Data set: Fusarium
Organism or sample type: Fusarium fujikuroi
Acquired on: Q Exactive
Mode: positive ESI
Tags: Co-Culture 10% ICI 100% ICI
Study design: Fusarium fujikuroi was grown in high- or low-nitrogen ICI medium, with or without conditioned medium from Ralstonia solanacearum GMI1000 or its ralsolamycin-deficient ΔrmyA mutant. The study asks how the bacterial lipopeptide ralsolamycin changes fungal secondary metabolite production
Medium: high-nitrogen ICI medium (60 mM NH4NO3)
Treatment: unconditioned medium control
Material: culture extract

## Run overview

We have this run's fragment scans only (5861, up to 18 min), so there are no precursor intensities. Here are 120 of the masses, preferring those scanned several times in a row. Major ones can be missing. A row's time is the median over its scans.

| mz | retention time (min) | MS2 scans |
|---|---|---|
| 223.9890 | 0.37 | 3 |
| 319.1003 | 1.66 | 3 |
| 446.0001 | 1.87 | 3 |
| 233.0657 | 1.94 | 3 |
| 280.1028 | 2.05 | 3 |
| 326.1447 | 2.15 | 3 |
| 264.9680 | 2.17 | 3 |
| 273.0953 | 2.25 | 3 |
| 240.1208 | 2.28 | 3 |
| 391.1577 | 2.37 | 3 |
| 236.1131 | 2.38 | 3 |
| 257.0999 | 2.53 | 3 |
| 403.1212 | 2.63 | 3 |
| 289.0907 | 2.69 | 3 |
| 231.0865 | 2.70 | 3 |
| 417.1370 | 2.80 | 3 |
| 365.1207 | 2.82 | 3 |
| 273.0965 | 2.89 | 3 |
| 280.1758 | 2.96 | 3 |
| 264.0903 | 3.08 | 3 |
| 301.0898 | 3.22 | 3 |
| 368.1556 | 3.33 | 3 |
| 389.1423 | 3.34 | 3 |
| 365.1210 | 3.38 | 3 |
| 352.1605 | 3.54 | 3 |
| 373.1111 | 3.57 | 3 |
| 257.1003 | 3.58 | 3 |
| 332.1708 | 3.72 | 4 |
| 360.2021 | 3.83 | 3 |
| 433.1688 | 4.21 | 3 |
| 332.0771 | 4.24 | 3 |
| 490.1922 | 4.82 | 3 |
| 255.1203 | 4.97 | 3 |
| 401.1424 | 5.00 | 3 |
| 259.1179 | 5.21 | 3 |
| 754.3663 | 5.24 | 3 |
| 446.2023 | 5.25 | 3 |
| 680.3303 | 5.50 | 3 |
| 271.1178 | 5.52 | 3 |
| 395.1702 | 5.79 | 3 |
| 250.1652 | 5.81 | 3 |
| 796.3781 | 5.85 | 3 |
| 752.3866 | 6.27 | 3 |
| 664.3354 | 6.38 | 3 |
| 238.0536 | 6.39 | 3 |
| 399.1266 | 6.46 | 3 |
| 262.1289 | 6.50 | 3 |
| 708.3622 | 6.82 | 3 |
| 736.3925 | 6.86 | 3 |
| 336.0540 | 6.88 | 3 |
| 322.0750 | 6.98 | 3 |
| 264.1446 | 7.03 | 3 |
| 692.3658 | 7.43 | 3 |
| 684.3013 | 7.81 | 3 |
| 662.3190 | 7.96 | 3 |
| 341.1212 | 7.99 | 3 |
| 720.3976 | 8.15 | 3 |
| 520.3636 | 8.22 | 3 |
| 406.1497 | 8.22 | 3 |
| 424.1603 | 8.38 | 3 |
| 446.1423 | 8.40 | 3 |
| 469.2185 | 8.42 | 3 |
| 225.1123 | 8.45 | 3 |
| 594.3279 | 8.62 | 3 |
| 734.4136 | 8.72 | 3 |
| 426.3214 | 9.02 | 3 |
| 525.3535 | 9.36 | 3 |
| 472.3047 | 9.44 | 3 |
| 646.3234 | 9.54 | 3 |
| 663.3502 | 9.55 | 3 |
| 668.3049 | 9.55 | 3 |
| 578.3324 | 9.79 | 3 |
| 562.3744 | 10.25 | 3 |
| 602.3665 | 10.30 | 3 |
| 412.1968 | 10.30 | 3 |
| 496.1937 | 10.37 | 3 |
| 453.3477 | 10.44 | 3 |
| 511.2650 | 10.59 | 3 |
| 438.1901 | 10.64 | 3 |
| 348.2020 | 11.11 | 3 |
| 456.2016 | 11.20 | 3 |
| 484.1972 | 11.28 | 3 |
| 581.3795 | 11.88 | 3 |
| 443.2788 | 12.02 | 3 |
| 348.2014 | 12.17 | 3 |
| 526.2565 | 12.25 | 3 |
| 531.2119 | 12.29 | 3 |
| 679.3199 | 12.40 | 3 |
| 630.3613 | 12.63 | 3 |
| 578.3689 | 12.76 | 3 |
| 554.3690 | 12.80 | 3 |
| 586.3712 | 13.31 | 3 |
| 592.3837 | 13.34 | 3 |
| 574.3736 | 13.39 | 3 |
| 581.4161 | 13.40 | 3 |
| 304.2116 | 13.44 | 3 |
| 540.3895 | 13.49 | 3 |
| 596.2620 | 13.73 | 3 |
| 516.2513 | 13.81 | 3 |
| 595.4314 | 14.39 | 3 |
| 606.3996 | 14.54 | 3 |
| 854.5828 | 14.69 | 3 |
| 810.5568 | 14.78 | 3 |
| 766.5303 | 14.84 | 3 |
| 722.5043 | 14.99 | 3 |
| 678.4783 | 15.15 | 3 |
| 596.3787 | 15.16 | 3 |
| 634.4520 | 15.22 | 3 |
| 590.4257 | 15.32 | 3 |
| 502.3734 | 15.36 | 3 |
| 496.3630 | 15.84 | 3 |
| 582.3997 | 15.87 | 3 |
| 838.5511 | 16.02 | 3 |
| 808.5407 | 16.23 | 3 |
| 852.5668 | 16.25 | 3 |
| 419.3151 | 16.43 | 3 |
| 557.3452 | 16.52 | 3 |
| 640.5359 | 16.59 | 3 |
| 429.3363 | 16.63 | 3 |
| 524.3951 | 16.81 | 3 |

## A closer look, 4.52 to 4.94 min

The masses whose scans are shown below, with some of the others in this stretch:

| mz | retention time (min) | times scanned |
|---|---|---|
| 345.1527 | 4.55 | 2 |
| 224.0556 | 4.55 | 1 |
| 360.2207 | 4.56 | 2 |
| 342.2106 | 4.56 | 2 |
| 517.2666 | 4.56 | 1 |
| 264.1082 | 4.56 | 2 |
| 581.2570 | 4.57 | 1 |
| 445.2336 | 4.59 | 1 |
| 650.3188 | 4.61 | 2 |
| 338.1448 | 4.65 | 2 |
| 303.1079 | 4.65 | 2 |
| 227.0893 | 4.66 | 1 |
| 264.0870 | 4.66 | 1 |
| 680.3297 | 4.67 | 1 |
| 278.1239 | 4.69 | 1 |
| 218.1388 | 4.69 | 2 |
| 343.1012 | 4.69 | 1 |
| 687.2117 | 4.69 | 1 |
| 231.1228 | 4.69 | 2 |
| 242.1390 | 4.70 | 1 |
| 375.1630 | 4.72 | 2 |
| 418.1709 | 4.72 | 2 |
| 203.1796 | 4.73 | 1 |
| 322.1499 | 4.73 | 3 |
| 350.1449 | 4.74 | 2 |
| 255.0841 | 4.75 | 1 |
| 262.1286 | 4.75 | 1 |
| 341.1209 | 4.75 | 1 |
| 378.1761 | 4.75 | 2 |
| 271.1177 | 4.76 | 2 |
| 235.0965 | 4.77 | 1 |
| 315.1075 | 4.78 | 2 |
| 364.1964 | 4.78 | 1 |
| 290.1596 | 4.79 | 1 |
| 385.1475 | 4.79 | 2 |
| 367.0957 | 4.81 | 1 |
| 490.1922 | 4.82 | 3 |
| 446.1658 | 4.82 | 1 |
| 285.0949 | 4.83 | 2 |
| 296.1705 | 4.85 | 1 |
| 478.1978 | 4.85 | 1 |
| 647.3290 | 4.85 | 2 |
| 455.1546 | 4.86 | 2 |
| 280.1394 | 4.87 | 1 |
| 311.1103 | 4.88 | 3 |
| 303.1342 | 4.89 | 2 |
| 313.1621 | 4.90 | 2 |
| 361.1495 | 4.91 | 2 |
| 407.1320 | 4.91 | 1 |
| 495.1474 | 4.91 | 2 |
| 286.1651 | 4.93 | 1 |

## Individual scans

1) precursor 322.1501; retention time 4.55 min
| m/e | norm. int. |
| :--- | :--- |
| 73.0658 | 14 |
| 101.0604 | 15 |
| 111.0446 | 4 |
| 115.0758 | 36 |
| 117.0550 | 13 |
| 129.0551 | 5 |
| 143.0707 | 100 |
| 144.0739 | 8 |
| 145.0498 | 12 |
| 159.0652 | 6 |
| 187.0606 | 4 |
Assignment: Ion formula probably C13H24NO8+. (p = 0.55).
Peak assignments: 73.0658 = C4H9O+; 101.0604 = C5H9O2+; 111.0446 = C6H7O2+; 115.0758 = C6H11O2+; 117.0550 = C5H9O3+; 129.0551 = C6H9O3+; 145.0498 = C6H9O4+; 159.0652 = C7H11O4+; 187.0606 = C8H11O5+

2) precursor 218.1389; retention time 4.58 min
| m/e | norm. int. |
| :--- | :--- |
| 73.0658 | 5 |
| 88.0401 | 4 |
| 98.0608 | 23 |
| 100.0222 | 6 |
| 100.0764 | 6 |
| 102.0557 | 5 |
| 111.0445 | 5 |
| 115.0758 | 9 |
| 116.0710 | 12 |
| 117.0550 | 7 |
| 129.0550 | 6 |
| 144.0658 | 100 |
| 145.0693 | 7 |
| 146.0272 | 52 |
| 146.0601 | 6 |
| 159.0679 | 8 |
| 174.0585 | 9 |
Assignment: Ion formula C10H20NO4+; adduct and structure open. (p = 0.98). Likely class: Carboxylic acids and derivatives.
Peak assignments: 73.0658 = C4H9O+; 88.0401 = C3H6NO2+; 98.0608 = C5H8NO+; 100.0764 = C5H10NO+; 102.0557 = C4H8NO2+; 111.0445 = C6H7O2+; 115.0758 = C6H11O2+; 116.0710 = C5H10NO2+; 117.0550 = C5H9O3+; 129.0550 = C6H9O3+ (C4H11NO lost); 144.0658 = C6H10NO3+ (C4H10O lost)

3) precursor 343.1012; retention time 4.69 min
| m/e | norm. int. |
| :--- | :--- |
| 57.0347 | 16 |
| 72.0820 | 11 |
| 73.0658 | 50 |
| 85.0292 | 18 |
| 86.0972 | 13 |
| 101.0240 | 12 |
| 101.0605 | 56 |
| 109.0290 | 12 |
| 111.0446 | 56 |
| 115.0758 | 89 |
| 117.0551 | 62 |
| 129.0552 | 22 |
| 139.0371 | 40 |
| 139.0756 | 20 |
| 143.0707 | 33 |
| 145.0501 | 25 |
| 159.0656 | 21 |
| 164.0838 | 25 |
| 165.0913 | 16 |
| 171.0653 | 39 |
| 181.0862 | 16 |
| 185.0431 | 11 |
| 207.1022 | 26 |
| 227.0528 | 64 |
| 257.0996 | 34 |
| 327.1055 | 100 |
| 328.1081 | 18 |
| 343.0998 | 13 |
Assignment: Small ions: 129.0552 C6H9O3+, 117.0551 C5H9O3+, 115.0758 C6H11O2+, 111.0446 C6H7O2+, 109.0290 C6H5O2+, 101.0605 C5H9O2+, 101.0240 C4H5O3+, 86.0972 C5H12N+, 85.0292 C4H5O2+.

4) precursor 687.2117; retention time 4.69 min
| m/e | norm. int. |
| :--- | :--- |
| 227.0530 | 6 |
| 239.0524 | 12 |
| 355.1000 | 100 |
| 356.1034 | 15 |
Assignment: Formula candidates: C28H40NaO18+ 0.13.

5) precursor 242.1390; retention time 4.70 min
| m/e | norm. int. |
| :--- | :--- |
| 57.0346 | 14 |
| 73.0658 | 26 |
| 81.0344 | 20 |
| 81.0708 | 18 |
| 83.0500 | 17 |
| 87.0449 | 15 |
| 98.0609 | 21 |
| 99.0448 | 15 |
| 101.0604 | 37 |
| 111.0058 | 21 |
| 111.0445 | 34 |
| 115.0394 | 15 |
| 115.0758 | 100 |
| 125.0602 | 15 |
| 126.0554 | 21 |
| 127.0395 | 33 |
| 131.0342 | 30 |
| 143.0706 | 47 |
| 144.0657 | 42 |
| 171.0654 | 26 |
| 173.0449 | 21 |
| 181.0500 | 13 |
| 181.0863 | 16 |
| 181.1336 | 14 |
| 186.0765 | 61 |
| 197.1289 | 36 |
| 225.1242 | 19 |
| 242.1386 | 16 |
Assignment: Ion formula probably C12H20NO4+. (p = 0.80).
Peak assignments: 57.0346 = C3H5O+; 73.0658 = C4H9O+; 81.0344 = C5H5O+; 81.0708 = C6H9+; 83.0500 = C5H7O+; 87.0449 = C4H7O2+; 98.0609 = C5H8NO+; 99.0448 = C5H7O2+; 101.0604 = C5H9O2+; 111.0445 = C6H7O2+; 115.0394 = C5H7O3+; 115.0758 = C6H11O2+; 125.0602 = C7H9O2+; 126.0554 = C6H8NO2+; 127.0395 = C6H7O3+; 131.0342 = C5H7O4+; 144.0657 = C6H10NO3+ (C6H10O lost); 171.0654 = C8H11O4+ (C4H9N lost); 181.0863 = C10H13O3+ (C2H7NO lost); 186.0765 = C8H12NO4+ (C4H8 lost); 242.1386 = precursor

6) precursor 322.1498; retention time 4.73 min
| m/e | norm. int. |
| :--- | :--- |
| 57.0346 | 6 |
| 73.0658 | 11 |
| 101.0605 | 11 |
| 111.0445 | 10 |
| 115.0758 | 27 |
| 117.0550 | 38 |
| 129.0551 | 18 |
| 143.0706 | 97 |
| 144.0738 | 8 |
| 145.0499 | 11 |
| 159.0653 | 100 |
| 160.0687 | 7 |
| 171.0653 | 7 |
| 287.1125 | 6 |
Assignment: Ion formula probably C13H24NO8+. (p = 0.55).
Peak assignments: 57.0346 = C3H5O+; 73.0658 = C4H9O+; 101.0605 = C5H9O2+; 111.0445 = C6H7O2+; 115.0758 = C6H11O2+; 117.0550 = C5H9O3+; 129.0551 = C6H9O3+; 145.0499 = C6H9O4+; 159.0653 = C7H11O4+; 171.0653 = C8H11O4+; 287.1125 = C13H19O7+ (H2O + NH3 lost)

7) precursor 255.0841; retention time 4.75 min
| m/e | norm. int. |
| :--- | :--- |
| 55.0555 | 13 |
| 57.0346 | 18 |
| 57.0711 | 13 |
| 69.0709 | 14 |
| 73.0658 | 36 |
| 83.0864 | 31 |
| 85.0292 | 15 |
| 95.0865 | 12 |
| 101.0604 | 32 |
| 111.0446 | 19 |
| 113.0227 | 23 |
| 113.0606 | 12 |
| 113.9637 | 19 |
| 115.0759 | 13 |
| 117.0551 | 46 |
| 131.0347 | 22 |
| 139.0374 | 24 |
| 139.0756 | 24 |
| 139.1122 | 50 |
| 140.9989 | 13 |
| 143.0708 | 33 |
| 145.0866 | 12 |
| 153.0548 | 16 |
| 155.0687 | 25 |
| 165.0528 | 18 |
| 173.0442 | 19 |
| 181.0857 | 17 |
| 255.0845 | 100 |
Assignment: Small ions: 145.0866 C7H13O3+, 117.0551 C5H9O3+, 115.0759 C6H11O2+, 113.0606 C6H9O2+, 111.0446 C6H7O2+, 101.0604 C5H9O2+, 95.0865 C7H11+, 85.0292 C4H5O2+, 83.0864 C6H11+, 73.0658 C4H9O+. Formula candidates: C10H16NaO6+ 0.11.

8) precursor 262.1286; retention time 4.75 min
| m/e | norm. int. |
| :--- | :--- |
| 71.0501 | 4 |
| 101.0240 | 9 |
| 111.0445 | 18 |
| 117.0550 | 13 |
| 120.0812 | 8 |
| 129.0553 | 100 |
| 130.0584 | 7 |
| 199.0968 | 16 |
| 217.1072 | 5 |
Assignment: Likely formula C11H16O6 ([M+NH4]+, ion C11H20NO6+). (p = 0.75).
Peak assignments: 71.0501 = C4H7O+; 101.0240 = C4H5O3+; 111.0445 = C6H7O2+; 117.0550 = C5H9O3+; 129.0553 = C6H9O3+; 199.0968 = C10H15O4+ (CH5NO2 lost); 217.1072 = C10H17O5+ (CH3NO lost)

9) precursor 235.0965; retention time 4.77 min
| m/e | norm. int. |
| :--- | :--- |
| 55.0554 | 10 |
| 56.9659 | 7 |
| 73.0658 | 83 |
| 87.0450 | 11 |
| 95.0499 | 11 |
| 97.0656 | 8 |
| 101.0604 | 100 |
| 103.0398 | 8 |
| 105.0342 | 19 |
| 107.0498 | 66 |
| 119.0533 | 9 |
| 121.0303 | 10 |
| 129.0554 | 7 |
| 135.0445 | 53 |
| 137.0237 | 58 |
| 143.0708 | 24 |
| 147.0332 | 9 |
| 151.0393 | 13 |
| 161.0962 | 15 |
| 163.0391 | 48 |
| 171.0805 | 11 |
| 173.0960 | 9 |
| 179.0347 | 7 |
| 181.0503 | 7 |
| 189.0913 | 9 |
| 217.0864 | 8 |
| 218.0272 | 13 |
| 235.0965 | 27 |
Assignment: Ion formula C13H15O4+; adduct and structure open. (p = 0.98).
Peak assignments: 73.0658 = C4H9O+; 87.0450 = C4H7O2+; 95.0499 = C6H7O+; 97.0656 = C6H9O+; 101.0604 = C5H9O2+; 103.0398 = C4H7O3+; 105.0342 = C7H5O+; 107.0498 = C7H7O+; 129.0554 = C6H9O3+; 135.0445 = C8H7O2+; 137.0237 = C7H5O3+ (C6H10O lost); 151.0393 = C8H7O3+ (C5H8O lost); 161.0962 = C11H13O+ (C2H2O3 lost); 163.0391 = C9H7O3+ (C4H8O lost); 171.0805 = C12H11O+ (CH2O2 + H2O lost); 173.0960 = C12H13O+ (CH2O3 lost); 179.0347 = C9H7O4+ (C4H8 lost); 181.0503 = C9H9O4+ (C4H6 lost); 189.0913 = C12H13O2+ (CH2O2 lost); 217.0864 = C13H13O3+ (H2O lost); 235.0965 = precursor

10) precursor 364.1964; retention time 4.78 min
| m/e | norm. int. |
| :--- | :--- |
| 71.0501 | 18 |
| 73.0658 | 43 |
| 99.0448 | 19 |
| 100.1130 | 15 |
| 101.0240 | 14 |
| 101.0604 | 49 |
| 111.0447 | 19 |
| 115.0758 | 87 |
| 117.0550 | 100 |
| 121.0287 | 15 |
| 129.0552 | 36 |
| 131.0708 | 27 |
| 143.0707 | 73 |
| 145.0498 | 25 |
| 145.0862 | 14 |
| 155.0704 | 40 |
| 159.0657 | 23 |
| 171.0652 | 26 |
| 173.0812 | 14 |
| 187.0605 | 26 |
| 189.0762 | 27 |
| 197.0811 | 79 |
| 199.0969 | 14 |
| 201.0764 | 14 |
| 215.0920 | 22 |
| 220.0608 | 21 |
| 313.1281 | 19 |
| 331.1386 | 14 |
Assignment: Formula candidates: C16H30NO8+ 0.71. Assuming C16H30NO8+: fragments: 215.0920 C10H15O5+, 201.0764 C9H13O5+, 199.0969 C10H15O4+, 197.0811 C10H13O4+, 189.0762 C8H13O5+, 187.0605 C8H11O5+, 173.0812 C8H13O4+, 171.0652 C8H11O4+, 159.0657 C7H11O4+, 155.0704 C8H11O3+, 145.0862 C7H13O3+, 145.0498 C6H9O4+, 131.0708 C6H11O3+, 129.0552 C6H9O3+, 121.0287 C7H5O2+, 117.0550 C5H9O3+, 115.0758 C6H11O2+, 111.0447 C6H7O2+, 101.0604 C5H9O2+, 101.0240 C4H5O3+, 99.0448 C5H7O2+, 73.0658 C4H9O+, 71.0501 C4H7O+.

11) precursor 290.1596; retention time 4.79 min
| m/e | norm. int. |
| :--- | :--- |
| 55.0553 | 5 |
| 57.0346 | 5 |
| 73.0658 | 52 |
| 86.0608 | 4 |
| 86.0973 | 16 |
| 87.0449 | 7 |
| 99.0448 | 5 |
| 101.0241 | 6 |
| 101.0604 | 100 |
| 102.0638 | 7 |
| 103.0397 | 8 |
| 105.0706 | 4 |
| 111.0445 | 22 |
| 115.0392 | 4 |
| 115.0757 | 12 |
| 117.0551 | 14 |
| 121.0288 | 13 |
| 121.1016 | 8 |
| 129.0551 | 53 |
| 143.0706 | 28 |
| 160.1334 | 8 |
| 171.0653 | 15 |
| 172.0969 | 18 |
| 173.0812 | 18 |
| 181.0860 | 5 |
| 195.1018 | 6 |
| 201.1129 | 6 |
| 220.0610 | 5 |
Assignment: Likely formula C13H20O6 ([M+NH4]+, ion C13H24NO6+). (p = 0.82).
Peak assignments: 55.0553 = C4H7+; 57.0346 = C3H5O+; 73.0658 = C4H9O+; 87.0449 = C4H7O2+; 99.0448 = C5H7O2+; 101.0241 = C4H5O3+; 101.0604 = C5H9O2+; 103.0397 = C4H7O3+; 105.0706 = C8H9+; 111.0445 = C6H7O2+; 115.0392 = C5H7O3+; 115.0757 = C6H11O2+; 117.0551 = C5H9O3+; 121.0288 = C7H5O2+; 121.1016 = C9H13+; 129.0551 = C6H9O3+; 160.1334 = C8H18NO2+; 171.0653 = C8H11O4+; 172.0969 = C8H14NO3+; 173.0812 = C8H13O4+; 181.0860 = C10H13O3+; 195.1018 = C11H15O3+; 201.1129 = C10H17O4+ (C3H7NO2 lost)

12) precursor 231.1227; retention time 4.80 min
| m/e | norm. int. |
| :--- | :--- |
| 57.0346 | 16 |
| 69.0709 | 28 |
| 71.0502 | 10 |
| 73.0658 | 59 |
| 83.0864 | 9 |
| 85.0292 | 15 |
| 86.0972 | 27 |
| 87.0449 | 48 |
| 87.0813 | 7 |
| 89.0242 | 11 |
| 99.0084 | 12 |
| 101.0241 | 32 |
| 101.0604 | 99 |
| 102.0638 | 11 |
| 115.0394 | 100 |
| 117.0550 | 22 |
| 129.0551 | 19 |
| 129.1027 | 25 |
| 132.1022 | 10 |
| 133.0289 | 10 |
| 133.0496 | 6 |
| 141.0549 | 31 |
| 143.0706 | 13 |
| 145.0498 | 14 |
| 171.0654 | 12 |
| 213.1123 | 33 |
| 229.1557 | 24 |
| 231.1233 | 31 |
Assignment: Ion C11H19O5+; neutral C11H18O5, RDBE 3; structure open.
Peak assignments: 57.0346 = C3H5O+; 69.0709 = C5H9+; 71.0502 = C4H7O+; 73.0658 = C4H9O+; 83.0864 = C6H11+; 85.0292 = C4H5O2+; 87.0449 = C4H7O2+; 87.0813 = C5H11O+; 89.0242 = C3H5O3+; 99.0084 = C4H3O3+; 101.0241 = C4H5O3+; 101.0604 = C5H9O2+; 115.0394 = C5H7O3+; 117.0550 = C5H9O3+; 129.0551 = C6H9O3+; 133.0289 = C8H5O2+; 133.0496 = C5H9O4+ (C6H10O lost); 141.0549 = C7H9O3+ (C4H10O2 lost); 145.0498 = C6H9O4+ (C5H10O lost); 171.0654 = C8H11O4+ (C3H8O lost); 213.1123 = C11H17O4+ (H2O lost); 231.1233 = precursor

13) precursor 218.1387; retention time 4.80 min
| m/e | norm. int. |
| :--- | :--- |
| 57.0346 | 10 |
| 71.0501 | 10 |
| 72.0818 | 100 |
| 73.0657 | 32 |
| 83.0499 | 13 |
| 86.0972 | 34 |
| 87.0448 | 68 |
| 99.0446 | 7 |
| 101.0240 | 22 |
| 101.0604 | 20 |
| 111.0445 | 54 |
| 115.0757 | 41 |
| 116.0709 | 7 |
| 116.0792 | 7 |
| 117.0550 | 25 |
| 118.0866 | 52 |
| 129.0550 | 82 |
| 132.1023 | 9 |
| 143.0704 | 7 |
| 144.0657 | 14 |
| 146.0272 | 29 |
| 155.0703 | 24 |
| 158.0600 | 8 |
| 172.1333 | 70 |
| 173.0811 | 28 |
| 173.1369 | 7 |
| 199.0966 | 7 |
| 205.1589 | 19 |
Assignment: Ion formula C10H20NO4+; adduct and structure open. (p = 1.00). Likely class: Carboxylic acids and derivatives.
Peak assignments: 57.0346 = C3H5O+; 71.0501 = C4H7O+; 72.0818 = C4H10N+; 73.0657 = C4H9O+; 83.0499 = C5H7O+; 86.0972 = C5H12N+; 87.0448 = C4H7O2+; 99.0446 = C5H7O2+; 101.0240 = C4H5O3+; 101.0604 = C5H9O2+; 111.0445 = C6H7O2+; 115.0757 = C6H11O2+; 116.0709 = C5H10NO2+; 117.0550 = C5H9O3+; 118.0866 = C5H12NO2+; 129.0550 = C6H9O3+ (C4H11NO lost); 132.1023 = C6H14NO2+ (C4H6O2 lost); 144.0657 = C6H10NO3+ (C4H10O lost); 155.0703 = C8H11O3+; 172.1333 = C9H18NO2+ (CH2O2 lost); 173.0811 = C8H13O4+ (C2H7N lost)

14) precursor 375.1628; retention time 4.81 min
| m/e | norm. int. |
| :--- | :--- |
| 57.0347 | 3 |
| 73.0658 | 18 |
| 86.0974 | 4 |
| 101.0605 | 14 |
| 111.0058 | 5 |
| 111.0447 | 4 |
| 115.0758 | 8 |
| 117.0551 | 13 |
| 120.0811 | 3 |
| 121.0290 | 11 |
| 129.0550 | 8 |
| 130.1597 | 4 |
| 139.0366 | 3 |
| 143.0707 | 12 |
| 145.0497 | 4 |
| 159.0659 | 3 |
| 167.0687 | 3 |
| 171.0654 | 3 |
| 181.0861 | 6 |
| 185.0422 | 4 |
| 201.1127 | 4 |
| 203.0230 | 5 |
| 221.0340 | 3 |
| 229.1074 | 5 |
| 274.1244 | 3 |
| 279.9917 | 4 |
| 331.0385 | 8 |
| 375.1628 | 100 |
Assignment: Small ions: 130.1597 C8H20N+, 129.0550 C6H9O3+, 120.0811 C8H10N+, 117.0551 C5H9O3+, 115.0758 C6H11O2+, 111.0447 C6H7O2+, 101.0605 C5H9O2+, 86.0974 C5H12N+.

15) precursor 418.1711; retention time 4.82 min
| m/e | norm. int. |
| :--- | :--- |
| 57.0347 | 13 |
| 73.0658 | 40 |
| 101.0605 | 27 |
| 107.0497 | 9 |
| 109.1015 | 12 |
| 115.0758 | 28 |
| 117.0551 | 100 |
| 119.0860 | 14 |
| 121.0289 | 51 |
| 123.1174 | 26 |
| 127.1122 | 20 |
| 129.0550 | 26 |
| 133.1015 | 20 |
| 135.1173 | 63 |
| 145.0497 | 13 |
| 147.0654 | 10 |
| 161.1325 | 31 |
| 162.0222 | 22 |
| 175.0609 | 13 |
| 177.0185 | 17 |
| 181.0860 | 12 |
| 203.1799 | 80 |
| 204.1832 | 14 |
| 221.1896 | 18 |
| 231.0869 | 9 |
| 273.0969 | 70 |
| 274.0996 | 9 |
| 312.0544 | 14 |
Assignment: Ion formula probably C18H28NO10+. (p = 0.53).
Peak assignments: 73.0658 = C4H9O+; 101.0605 = C5H9O2+; 107.0497 = C7H7O+; 109.1015 = C8H13+; 115.0758 = C6H11O2+; 117.0551 = C5H9O3+; 119.0860 = C9H11+; 121.0289 = C7H5O2+; 123.1174 = C9H15+; 127.1122 = C8H15O+; 129.0550 = C6H9O3+; 133.1015 = C10H13+; 135.1173 = C10H15+; 145.0497 = C6H9O4+; 147.0654 = C6H11O4+; 161.1325 = C12H17+; 175.0609 = C7H11O5+; 177.0185 = C9H5O4+; 181.0860 = C10H13O3+; 203.1799 = C15H23+; 221.1896 = C15H25O+; 231.0869 = C10H15O6+; 273.0969 = C12H17O7+

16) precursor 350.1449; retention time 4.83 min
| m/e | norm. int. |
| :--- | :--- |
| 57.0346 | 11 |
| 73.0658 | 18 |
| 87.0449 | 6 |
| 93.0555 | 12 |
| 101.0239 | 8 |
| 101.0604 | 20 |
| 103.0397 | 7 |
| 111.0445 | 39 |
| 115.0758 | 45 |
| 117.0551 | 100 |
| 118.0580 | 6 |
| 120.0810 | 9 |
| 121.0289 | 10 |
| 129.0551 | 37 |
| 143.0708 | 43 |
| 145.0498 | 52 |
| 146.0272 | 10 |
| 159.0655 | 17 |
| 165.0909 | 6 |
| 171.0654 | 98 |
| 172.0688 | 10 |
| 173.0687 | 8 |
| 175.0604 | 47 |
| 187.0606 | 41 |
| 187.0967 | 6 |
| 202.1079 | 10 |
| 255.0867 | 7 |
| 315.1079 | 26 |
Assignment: Precursor loses H2O + NH3 to 315.1079. Small ions: 129.0551 C6H9O3+, 120.0810 C8H10N+, 117.0551 C5H9O3+, 115.0758 C6H11O2+, 111.0445 C6H7O2+, 103.0397 C4H7O3+, 101.0604 C5H9O2+, 101.0239 C4H5O3+, 93.0555 C3H9O3+, 87.0449 C4H7O2+.

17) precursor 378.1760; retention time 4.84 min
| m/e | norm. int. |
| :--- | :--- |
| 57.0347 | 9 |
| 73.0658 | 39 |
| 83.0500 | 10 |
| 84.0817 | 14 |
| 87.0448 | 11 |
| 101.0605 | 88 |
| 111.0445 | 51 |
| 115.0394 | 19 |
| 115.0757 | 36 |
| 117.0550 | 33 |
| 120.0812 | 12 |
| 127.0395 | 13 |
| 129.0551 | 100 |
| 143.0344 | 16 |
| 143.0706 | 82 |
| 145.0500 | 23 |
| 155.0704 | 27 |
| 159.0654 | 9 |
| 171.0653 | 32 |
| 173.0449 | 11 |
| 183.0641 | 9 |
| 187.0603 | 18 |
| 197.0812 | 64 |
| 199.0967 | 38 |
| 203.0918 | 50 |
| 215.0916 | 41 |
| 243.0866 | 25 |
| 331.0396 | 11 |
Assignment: Formula candidates: C16H28NO9+ 0.83. Assuming C16H28NO9+: fragments: 243.0866 C11H15O6+, 215.0916 C10H15O5+, 203.0918 C9H15O5+, 199.0967 C10H15O4+, 197.0812 C10H13O4+, 187.0603 C8H11O5+, 173.0449 C7H9O5+, 171.0653 C8H11O4+, 159.0654 C7H11O4+, 155.0704 C8H11O3+, 145.0500 C6H9O4+, 143.0344 C6H7O4+, 129.0551 C6H9O3+, 127.0395 C6H7O3+, 117.0550 C5H9O3+, 115.0757 C6H11O2+, 115.0394 C5H7O3+, 111.0445 C6H7O2+, 101.0605 C5H9O2+, 87.0448 C4H7O2+, 83.0500 C5H7O+, 73.0658 C4H9O+.

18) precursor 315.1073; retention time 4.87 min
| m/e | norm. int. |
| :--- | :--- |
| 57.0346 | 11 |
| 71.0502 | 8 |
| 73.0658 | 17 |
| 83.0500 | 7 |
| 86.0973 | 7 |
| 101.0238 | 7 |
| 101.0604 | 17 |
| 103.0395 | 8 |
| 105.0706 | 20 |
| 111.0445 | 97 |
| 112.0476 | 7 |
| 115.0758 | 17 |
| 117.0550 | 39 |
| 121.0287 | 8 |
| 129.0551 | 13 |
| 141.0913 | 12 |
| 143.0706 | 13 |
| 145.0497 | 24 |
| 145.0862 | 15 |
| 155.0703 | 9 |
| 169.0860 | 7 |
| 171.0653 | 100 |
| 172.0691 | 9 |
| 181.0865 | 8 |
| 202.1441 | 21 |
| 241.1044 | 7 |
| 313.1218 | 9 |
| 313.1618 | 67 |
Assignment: Ion formula probably C14H19O8+. (p = 0.59).
Peak assignments: 57.0346 = C3H5O+; 71.0502 = C4H7O+; 73.0658 = C4H9O+; 83.0500 = C5H7O+; 101.0238 = C4H5O3+; 101.0604 = C5H9O2+; 103.0395 = C4H7O3+; 105.0706 = C8H9+; 111.0445 = C6H7O2+; 115.0758 = C6H11O2+; 117.0550 = C5H9O3+; 121.0287 = C7H5O2+; 129.0551 = C6H9O3+; 141.0913 = C8H13O2+; 145.0497 = C6H9O4+; 145.0862 = C7H13O3+; 155.0703 = C8H11O3+; 169.0860 = C9H13O3+; 171.0653 = C8H11O4+; 181.0865 = C10H13O3+

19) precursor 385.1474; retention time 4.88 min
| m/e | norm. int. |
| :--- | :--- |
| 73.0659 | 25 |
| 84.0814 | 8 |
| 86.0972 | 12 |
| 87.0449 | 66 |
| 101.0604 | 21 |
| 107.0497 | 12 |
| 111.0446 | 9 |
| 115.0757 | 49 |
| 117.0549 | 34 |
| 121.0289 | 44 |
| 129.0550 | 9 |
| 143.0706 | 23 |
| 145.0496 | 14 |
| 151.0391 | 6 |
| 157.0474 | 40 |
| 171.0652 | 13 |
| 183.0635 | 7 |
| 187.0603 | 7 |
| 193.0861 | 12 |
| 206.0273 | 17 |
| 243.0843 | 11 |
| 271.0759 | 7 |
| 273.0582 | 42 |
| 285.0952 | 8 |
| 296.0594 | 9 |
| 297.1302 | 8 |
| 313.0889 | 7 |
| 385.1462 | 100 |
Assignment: Small ions: 129.0550 C6H9O3+, 117.0549 C5H9O3+, 115.0757 C6H11O2+, 111.0446 C6H7O2+, 107.0497 C7H7O+, 101.0604 C5H9O2+, 87.0449 C4H7O2+, 86.0972 C5H12N+, 84.0814 C5H10N+.

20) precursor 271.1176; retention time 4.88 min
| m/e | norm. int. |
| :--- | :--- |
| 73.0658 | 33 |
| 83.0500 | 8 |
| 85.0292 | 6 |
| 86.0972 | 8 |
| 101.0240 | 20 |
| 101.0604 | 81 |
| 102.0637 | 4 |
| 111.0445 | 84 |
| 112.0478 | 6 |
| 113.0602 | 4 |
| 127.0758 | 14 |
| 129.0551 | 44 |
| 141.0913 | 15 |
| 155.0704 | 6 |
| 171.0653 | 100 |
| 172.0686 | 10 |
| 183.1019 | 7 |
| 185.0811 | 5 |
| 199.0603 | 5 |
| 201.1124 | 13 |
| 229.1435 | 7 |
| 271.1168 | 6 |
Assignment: Formula candidates: C13H19O6+ 0.83. If right, neutral C13H18O6, [M+H]+. Assuming C13H19O6+: assigned ions: 201.1124 C10H17O4+, 199.0603 C9H11O5+, 185.0811 C9H13O4+, 183.1019 C10H15O3+, 171.0653 C8H11O4+, 155.0704 C8H11O3+, 141.0913 C8H13O2+, 129.0551 C6H9O3+, 127.0758 C7H11O2+, 113.0602 C6H9O2+, 111.0445 C6H7O2+, 101.0604 C5H9O2+, 101.0240 C4H5O3+, 85.0292 C4H5O2+, 83.0500 C5H7O+, 73.0658 C4H9O+.

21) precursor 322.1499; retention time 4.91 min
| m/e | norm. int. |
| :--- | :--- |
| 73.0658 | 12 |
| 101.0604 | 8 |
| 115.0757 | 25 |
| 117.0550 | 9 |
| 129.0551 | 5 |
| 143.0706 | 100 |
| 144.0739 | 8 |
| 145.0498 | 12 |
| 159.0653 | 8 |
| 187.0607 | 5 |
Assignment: Ion formula probably C13H24NO8+. (p = 0.55).
Peak assignments: 73.0658 = C4H9O+; 101.0604 = C5H9O2+; 115.0757 = C6H11O2+; 117.0550 = C5H9O3+; 129.0551 = C6H9O3+; 145.0498 = C6H9O4+; 159.0653 = C7H11O4+; 187.0607 = C8H11O5+

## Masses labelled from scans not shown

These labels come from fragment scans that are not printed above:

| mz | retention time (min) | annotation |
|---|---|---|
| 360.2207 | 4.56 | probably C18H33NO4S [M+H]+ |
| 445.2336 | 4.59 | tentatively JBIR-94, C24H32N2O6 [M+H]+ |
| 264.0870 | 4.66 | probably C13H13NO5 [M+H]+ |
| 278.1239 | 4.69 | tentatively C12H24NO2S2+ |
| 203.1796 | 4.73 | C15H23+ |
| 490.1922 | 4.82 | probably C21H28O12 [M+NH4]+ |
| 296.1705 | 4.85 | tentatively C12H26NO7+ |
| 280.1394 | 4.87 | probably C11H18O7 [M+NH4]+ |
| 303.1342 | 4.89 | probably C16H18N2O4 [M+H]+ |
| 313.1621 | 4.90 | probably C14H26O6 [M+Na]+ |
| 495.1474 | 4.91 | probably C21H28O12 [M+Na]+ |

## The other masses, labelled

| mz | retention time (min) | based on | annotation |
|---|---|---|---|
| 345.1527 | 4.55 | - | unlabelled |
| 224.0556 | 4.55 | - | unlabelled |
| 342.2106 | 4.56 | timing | probably [M+H-H2O]+ of the molecule that gives 360.2207 (C18H33NO4S) |
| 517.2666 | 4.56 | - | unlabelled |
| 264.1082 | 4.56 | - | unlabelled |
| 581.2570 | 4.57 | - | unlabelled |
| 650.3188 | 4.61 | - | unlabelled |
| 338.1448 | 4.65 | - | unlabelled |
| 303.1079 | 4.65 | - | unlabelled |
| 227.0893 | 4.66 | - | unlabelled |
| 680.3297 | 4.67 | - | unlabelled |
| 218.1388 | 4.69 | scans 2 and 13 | C10H20NO4+ |
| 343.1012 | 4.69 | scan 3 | unlabelled |
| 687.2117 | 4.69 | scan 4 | unlabelled |
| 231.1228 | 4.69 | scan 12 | C11H19O5+ |
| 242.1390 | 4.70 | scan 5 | tentatively C12H20NO4+ |
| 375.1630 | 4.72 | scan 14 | unlabelled |
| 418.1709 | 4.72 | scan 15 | tentatively C18H28NO10+ |
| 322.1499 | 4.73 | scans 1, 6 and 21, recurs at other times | tentatively C13H24NO8+ (perhaps background, or a peak's tail) |
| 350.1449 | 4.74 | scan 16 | unlabelled |
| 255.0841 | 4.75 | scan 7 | unlabelled |
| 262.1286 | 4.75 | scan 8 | probably C11H16O6 [M+NH4]+ |
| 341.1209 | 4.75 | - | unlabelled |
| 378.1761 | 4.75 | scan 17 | unlabelled |
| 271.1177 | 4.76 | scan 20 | unlabelled |
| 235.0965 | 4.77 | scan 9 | C13H15O4+ |
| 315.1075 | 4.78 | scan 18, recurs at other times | tentatively C14H19O8+ (perhaps background, or a peak's tail) |
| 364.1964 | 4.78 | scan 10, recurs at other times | unlabelled (perhaps background, or a peak's tail) |
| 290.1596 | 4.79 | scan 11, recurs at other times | probably C13H20O6 [M+NH4]+ (perhaps background, or a peak's tail) |
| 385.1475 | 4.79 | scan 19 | unlabelled |
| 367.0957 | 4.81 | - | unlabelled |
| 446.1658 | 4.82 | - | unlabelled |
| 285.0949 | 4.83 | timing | probably [M+Na]+ of the molecule that gives 280.1394 (C11H18O7) |
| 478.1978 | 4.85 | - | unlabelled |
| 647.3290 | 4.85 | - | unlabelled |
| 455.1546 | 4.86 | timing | probably [M+H-H2O]+ of the molecule that gives 490.1922 (C21H28O12) |
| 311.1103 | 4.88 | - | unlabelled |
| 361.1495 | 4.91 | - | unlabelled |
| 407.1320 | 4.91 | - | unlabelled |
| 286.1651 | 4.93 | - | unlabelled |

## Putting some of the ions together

- At 4.56 min, 2 masses probably come from one molecule, C18H33NO4S: 360.2207 [M+H]+ and 342.2106 [M+H-H2O]+.
- At 4.82 min, 2 masses probably come from one molecule, C21H28O12: 490.1922 [M+NH4]+ and 455.1546 [M+H-H2O]+.
- At 4.87 min, 2 masses probably come from one molecule, C11H18O7: 280.1394 [M+NH4]+ and 285.0949 [M+Na]+.